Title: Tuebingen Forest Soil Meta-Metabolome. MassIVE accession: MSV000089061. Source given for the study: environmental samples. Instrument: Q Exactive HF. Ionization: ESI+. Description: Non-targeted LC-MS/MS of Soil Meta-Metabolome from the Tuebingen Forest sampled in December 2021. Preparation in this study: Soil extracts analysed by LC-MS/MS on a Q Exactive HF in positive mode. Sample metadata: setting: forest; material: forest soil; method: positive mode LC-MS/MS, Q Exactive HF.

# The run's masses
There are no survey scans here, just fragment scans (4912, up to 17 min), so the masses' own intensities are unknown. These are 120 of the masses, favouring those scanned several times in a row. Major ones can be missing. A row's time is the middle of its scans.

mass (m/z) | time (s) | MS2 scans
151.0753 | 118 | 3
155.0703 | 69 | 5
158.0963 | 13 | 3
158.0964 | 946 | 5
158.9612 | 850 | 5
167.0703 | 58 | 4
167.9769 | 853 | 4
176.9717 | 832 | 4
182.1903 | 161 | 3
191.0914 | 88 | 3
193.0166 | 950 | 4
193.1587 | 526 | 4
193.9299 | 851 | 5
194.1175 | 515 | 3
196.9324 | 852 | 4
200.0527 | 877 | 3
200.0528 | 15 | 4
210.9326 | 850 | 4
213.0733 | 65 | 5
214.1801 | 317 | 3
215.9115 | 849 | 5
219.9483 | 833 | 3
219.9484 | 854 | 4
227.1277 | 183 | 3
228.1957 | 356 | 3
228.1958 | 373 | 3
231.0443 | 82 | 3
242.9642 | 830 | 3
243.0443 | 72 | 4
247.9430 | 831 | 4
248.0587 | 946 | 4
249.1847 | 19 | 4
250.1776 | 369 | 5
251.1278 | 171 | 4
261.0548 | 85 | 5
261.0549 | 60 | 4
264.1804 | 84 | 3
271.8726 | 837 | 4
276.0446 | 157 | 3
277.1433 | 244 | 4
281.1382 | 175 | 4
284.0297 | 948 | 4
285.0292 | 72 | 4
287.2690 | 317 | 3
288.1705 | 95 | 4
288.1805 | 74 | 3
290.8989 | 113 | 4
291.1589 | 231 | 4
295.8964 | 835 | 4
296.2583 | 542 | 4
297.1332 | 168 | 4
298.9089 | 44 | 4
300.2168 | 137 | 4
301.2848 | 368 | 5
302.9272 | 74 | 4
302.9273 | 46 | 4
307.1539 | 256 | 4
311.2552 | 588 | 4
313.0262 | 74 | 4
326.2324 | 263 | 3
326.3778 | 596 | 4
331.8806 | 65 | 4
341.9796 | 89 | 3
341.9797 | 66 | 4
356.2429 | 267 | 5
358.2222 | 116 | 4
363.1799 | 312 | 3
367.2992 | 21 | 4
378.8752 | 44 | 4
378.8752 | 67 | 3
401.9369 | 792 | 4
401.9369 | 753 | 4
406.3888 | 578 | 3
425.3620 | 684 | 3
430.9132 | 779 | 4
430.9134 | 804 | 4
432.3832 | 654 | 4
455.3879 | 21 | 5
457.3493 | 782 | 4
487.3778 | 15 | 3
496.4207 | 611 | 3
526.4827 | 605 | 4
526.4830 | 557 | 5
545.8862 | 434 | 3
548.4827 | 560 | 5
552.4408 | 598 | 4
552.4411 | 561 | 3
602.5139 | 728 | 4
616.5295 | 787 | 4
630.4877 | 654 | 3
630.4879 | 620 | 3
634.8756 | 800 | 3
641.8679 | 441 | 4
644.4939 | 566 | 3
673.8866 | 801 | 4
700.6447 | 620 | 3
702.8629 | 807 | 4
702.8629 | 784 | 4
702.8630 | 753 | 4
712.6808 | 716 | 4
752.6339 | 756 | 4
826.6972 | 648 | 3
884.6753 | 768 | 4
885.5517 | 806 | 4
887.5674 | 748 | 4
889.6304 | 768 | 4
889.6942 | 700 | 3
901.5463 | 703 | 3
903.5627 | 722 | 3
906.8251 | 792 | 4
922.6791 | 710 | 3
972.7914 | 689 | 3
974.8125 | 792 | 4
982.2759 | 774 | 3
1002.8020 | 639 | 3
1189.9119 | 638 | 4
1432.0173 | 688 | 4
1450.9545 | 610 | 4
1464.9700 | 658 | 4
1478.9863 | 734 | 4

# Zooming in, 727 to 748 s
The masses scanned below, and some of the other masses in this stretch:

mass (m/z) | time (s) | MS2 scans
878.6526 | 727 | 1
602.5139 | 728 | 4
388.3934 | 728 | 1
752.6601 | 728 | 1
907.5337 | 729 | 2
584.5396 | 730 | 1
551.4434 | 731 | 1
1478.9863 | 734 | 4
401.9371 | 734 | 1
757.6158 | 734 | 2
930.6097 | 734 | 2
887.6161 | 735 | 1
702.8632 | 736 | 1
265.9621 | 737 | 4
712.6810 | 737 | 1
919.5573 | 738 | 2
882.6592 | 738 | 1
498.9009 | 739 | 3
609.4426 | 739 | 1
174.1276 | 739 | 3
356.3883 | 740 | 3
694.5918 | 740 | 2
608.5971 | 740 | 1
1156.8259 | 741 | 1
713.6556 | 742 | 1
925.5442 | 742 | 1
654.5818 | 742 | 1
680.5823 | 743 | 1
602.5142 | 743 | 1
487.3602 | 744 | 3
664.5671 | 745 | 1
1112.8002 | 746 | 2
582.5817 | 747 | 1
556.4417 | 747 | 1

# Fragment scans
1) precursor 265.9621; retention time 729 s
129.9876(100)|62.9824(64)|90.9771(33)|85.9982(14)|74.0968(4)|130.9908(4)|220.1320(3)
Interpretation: Reads as inorganic or metal-containing ion. Estimated probability 0.80.

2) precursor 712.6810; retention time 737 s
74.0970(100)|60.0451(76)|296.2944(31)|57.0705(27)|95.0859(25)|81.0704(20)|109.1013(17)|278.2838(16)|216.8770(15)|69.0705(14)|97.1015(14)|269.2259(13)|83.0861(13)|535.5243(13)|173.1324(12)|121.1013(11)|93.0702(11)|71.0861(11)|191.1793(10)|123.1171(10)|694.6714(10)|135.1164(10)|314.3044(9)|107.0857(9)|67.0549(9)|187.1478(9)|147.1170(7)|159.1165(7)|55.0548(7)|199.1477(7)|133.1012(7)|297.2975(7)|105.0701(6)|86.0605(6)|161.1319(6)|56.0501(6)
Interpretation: Probably Cer 44:0;O4, C44H89NO5, as [M+H]+. Estimated probability 0.88.
Assigned peaks: 55.0548: C4H7+; 56.0501: C3H6N+; 57.0705: C4H9+; 60.0451: C2H6NO+; 67.0549: C5H7+; 69.0705: C5H9+; 71.0861: C5H11+; 74.0970: C4H12N+; 81.0704: C6H9+; 83.0861: C6H11+; 86.0605: C4H8NO+; 93.0702: C7H9+; 95.0859: C7H11+; 97.1015: C7H13+; 105.0701: C8H9+; 107.0857: C8H11+; 109.1013: C8H13+; 123.1171: C9H15+; 135.1164: C10H15+; 147.1170: C11H15+; 159.1165: C12H15+; 161.1319: C12H17+; 173.1324: C13H17+; 187.1478: C14H19+; 191.1793: C14H23+; 199.1477: C15H19+; 278.2838: C19H36N+; 296.2944: C19H38NO+; 694.6714: C44H88NO4+ (H2O lost)

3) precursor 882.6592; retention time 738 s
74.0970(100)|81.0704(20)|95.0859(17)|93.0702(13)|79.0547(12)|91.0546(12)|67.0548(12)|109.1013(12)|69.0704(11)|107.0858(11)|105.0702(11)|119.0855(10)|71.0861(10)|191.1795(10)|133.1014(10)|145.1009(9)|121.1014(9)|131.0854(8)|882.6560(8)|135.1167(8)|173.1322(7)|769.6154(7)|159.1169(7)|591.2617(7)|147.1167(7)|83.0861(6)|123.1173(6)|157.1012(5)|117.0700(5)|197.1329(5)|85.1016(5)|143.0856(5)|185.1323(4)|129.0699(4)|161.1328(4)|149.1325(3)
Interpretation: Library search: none. Formula: undetermined. Low-mass fragments fit 159.1169 C12H15+, 157.1012 C12H13+, 147.1167 C11H15+, 143.0856 C11H11+, 135.1167 C10H15+, 131.0854 C10H11+, 123.1173 C9H15+, 119.0855 C9H11+, 117.0700 C9H9+, 109.1013 C8H13+, 107.0858 C8H11+, 105.0702 C8H9+, 95.0859 C7H11+, 93.0702 C7H9+, 91.0546 C7H7+, 85.1016 C6H13+, 83.0861 C6H11+, 81.0704 C6H9+, 79.0547 C6H7+, 74.0970 C4H12N+, 71.0861 C5H11+, 69.0704 C5H9+, 67.0548 C5H7+.

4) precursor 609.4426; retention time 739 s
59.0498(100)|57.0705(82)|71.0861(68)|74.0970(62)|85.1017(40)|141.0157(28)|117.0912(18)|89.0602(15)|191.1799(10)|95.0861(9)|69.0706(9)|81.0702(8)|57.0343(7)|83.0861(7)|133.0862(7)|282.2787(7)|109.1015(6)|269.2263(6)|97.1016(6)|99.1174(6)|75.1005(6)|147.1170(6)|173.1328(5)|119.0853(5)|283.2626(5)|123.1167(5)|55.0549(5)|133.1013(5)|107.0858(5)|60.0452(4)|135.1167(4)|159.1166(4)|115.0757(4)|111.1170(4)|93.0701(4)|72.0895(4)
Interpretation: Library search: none. Formula: undetermined. Low-mass fragments fit 173.1328 C13H17+, 147.1170 C11H15+, 119.0853 C9H11+, 117.0912 C6H13O2+, 109.1015 C8H13+, 99.1174 C7H15+, 97.1016 C7H13+, 95.0861 C7H11+, 89.0602 C4H9O2+, 85.1017 C6H13+, 83.0861 C6H11+, 81.0702 C6H9+, 74.0970 C4H12N+, 71.0861 C5H11+.

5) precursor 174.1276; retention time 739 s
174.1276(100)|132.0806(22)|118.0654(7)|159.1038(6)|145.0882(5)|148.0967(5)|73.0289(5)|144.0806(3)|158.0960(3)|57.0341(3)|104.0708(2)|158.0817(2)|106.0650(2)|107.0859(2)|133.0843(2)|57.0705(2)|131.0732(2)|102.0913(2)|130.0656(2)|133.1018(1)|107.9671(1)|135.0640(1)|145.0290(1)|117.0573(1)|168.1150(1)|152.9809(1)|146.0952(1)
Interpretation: [M+H]+ of C12H15N, probably 2,2,4-Trimethyl-1,2-dihydroquinoline, CC1=CC(C)(C)Nc2ccccc21. Estimated probability 0.83.
Possible structures for C12H15N [M+H]+ (probability): 2,2,4-Trimethyl-1,2-dihydroquinoline, CC1=CC(C)(C)Nc2ccccc21 83%; other 17%
Assigned peaks: 57.0705: C4H9+ (C8H7N lost); 106.0650: C7H8N+ (C5H8 lost); 107.0859: C8H11+ (C4H5N lost); 118.0654: C8H8N+ (C4H8 lost); 130.0656: C9H8N+ (C3H8 lost); 132.0806: C9H10N+ (C3H6 lost); 144.0806: C10H10N+ (C2H6 lost); 145.0882: C10H11N+•; 158.0960: C11H12N+ (CH4 lost); 159.1038: C11H13N+•; 174.1276: C12H16N+ precursor

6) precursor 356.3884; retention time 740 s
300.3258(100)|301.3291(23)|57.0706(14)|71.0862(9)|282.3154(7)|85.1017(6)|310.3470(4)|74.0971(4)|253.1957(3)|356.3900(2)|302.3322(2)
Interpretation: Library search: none. Ranked ion formulas (unconfirmed): C23H50NO+, score 0.87. The first would be C23H49NO as [M+H]+. If C23H50NO+: fragment formulas: 310.3470 C21H44N+, 300.3258 C19H42NO+, 282.3154 C19H40N+, 85.1017 C6H13+, 71.0862 C5H11+, 57.0706 C4H9+. Mass differences fit C4H8 to 300.3258.

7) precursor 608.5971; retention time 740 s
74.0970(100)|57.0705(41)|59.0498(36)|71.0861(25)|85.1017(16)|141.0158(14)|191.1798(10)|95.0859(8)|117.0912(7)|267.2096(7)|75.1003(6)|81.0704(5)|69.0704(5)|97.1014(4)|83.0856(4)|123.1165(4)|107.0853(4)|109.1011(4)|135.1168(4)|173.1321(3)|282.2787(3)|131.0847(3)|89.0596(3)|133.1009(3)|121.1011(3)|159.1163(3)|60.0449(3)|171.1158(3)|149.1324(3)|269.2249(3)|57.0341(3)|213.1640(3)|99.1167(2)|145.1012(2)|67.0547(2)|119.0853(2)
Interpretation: Tentative composition C39H78NO3+. This spectrum alone may not be enough to confirm it. Estimated probability 0.69.
Assigned peaks: 57.0705: C4H9+; 59.0498: C3H7O+; 69.0704: C5H9+; 71.0861: C5H11+; 74.0970: C4H12N+; 81.0704: C6H9+; 83.0856: C6H11+; 85.1017: C6H13+; 95.0859: C7H11+; 97.1014: C7H13+; 117.0912: C6H13O2+; 123.1165: C9H15+; 191.1798: C14H23+

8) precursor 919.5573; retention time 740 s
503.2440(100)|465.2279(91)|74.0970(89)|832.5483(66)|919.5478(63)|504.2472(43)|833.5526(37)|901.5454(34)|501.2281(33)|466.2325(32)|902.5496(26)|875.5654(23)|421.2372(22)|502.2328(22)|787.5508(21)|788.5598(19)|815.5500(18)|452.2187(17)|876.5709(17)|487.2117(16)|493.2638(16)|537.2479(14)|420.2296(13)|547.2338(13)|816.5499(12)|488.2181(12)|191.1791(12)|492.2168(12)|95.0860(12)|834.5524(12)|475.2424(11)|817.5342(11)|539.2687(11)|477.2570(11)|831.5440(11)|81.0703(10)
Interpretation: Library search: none. Formula: undetermined. Low-mass fragments fit 95.0860 C7H11+, 81.0703 C6H9+, 74.0970 C4H12N+.

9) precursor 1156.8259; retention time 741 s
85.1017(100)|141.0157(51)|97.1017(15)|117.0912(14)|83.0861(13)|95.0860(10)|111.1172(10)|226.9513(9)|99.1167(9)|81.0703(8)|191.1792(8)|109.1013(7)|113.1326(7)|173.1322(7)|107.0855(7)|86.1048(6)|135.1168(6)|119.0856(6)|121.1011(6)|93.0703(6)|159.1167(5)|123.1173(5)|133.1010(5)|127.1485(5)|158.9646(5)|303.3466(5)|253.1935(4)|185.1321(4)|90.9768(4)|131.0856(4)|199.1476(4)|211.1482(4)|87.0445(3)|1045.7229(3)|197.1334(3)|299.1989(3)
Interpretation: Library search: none. Formula: undetermined. Low-mass fragments fit 159.1167 C12H15+, 135.1168 C10H15+, 123.1173 C9H15+, 119.0856 C9H11+, 117.0912 C6H13O2+, 113.1326 C8H17+, 111.1172 C8H15+, 109.1013 C8H13+, 107.0855 C8H11+, 99.1167 C7H15+, 97.1017 C7H13+, 95.0860 C7H11+, 93.0703 C7H9+, 85.1017 C6H13+, 83.0861 C6H11+, 81.0703 C6H9+.

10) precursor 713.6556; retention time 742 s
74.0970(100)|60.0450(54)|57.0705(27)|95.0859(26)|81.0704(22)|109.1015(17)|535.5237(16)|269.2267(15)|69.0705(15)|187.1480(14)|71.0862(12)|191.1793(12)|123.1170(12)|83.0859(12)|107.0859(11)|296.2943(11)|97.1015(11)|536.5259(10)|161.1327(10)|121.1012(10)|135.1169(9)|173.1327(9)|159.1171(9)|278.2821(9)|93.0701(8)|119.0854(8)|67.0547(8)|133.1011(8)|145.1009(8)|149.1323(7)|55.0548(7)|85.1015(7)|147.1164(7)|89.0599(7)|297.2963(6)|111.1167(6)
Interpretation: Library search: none. Formula: undetermined. Low-mass fragments fit 173.1327 C13H17+, 161.1327 C12H17+, 159.1171 C12H15+, 135.1169 C10H15+, 123.1170 C9H15+, 119.0854 C9H11+, 111.1167 C8H15+, 109.1015 C8H13+, 107.0859 C8H11+, 97.1015 C7H13+, 95.0859 C7H11+, 93.0701 C7H9+, 89.0599 C4H9O2+, 85.1015 C6H13+, 83.0859 C6H11+, 81.0704 C6H9+, 74.0970 C4H12N+, 67.0547 C5H7+.

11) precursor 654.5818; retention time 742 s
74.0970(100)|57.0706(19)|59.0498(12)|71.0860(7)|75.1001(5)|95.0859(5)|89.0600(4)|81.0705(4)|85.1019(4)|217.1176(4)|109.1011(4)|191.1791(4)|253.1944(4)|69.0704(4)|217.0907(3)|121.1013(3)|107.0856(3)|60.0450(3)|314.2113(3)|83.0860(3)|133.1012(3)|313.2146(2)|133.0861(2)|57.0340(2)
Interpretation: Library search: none. Ranked ion formulas (unconfirmed): C43H76NO3+, score 0.60. If C43H76NO3+: peaks explained: 95.0859 C7H11+, 85.1019 C6H13+, 81.0705 C6H9+, 74.0970 C4H12N+, 71.0860 C5H11+, 59.0498 C3H7O+, 57.0706 C4H9+.

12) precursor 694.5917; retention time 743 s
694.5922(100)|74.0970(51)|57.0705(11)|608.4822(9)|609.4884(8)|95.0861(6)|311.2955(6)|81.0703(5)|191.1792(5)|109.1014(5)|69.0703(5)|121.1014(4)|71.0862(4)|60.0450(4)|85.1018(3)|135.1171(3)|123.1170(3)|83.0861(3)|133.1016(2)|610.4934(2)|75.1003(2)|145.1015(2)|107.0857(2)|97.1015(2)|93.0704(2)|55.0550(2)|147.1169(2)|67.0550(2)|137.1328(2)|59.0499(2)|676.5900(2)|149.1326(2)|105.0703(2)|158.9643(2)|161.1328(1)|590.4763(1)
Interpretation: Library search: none. Ranked ion formulas (unconfirmed): C49H76NO+, score 0.32. Low-mass fragments fit 135.1171 C10H15+, 123.1170 C9H15+, 109.1014 C8H13+, 95.0861 C7H11+, 85.1018 C6H13+, 83.0861 C6H11+, 81.0703 C6H9+, 74.0970 C4H12N+, 69.0703 C5H9+.

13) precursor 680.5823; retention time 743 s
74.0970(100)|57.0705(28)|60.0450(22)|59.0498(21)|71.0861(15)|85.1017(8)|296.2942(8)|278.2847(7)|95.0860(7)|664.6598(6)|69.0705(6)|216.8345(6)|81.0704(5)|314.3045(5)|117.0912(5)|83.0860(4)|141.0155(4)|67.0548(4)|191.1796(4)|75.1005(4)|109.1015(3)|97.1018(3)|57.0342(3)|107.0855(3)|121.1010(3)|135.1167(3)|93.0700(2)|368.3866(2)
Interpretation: Tentative composition C41H78NO6+. Estimated probability 0.54.
Assigned peaks: 57.0705: C4H9+; 59.0498: C3H7O+; 69.0705: C5H9+; 71.0861: C5H11+; 81.0704: C6H9+; 83.0860: C6H11+; 85.1017: C6H13+; 95.0860: C7H11+; 117.0912: C6H13O2+; 278.2847: C19H36N+

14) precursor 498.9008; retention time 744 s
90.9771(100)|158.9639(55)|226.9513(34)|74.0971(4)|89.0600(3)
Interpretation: Reads as salt cluster ion. Estimated probability 0.96.

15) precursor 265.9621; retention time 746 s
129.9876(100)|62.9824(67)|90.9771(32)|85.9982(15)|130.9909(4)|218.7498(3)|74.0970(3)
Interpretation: Reads as inorganic or metal-containing ion. Estimated probability 0.80.

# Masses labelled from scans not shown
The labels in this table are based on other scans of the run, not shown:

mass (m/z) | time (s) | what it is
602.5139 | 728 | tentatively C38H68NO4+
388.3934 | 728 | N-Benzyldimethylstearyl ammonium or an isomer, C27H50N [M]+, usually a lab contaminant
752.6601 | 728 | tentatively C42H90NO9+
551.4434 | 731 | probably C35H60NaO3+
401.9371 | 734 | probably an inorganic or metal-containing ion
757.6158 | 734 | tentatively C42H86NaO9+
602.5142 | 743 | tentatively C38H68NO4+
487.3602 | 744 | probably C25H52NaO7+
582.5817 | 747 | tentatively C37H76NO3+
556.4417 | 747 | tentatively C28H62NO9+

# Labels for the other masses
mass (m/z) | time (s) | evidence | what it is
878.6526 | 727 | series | likely an ethoxylated polymer, in a series with steps of C2H4O
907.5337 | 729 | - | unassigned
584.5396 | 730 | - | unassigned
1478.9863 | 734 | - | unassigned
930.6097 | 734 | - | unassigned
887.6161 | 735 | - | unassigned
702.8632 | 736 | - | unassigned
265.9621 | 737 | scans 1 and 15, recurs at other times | probably an inorganic or metal-containing ion (perhaps background, or a peak's tail)
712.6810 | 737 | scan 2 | likely Cer 44:0;O4, C44H89NO5 [M+H]+
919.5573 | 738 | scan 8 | unassigned
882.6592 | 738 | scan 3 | unassigned
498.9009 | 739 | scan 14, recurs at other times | probably a salt cluster ion (perhaps background, or a peak's tail)
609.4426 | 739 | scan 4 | unassigned
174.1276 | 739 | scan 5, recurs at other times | likely 2,2,4-Trimethyl-1,2-dihydroquinoline, C12H15N [M+H]+, usually a lab contaminant (perhaps background, or a peak's tail)
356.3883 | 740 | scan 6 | unassigned
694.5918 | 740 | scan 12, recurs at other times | unassigned (perhaps background, or a peak's tail)
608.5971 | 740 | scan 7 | tentatively C39H78NO3+
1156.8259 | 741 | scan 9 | unassigned
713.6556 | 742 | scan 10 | unassigned
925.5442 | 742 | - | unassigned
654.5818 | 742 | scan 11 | unassigned
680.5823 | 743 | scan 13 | tentatively C41H78NO6+
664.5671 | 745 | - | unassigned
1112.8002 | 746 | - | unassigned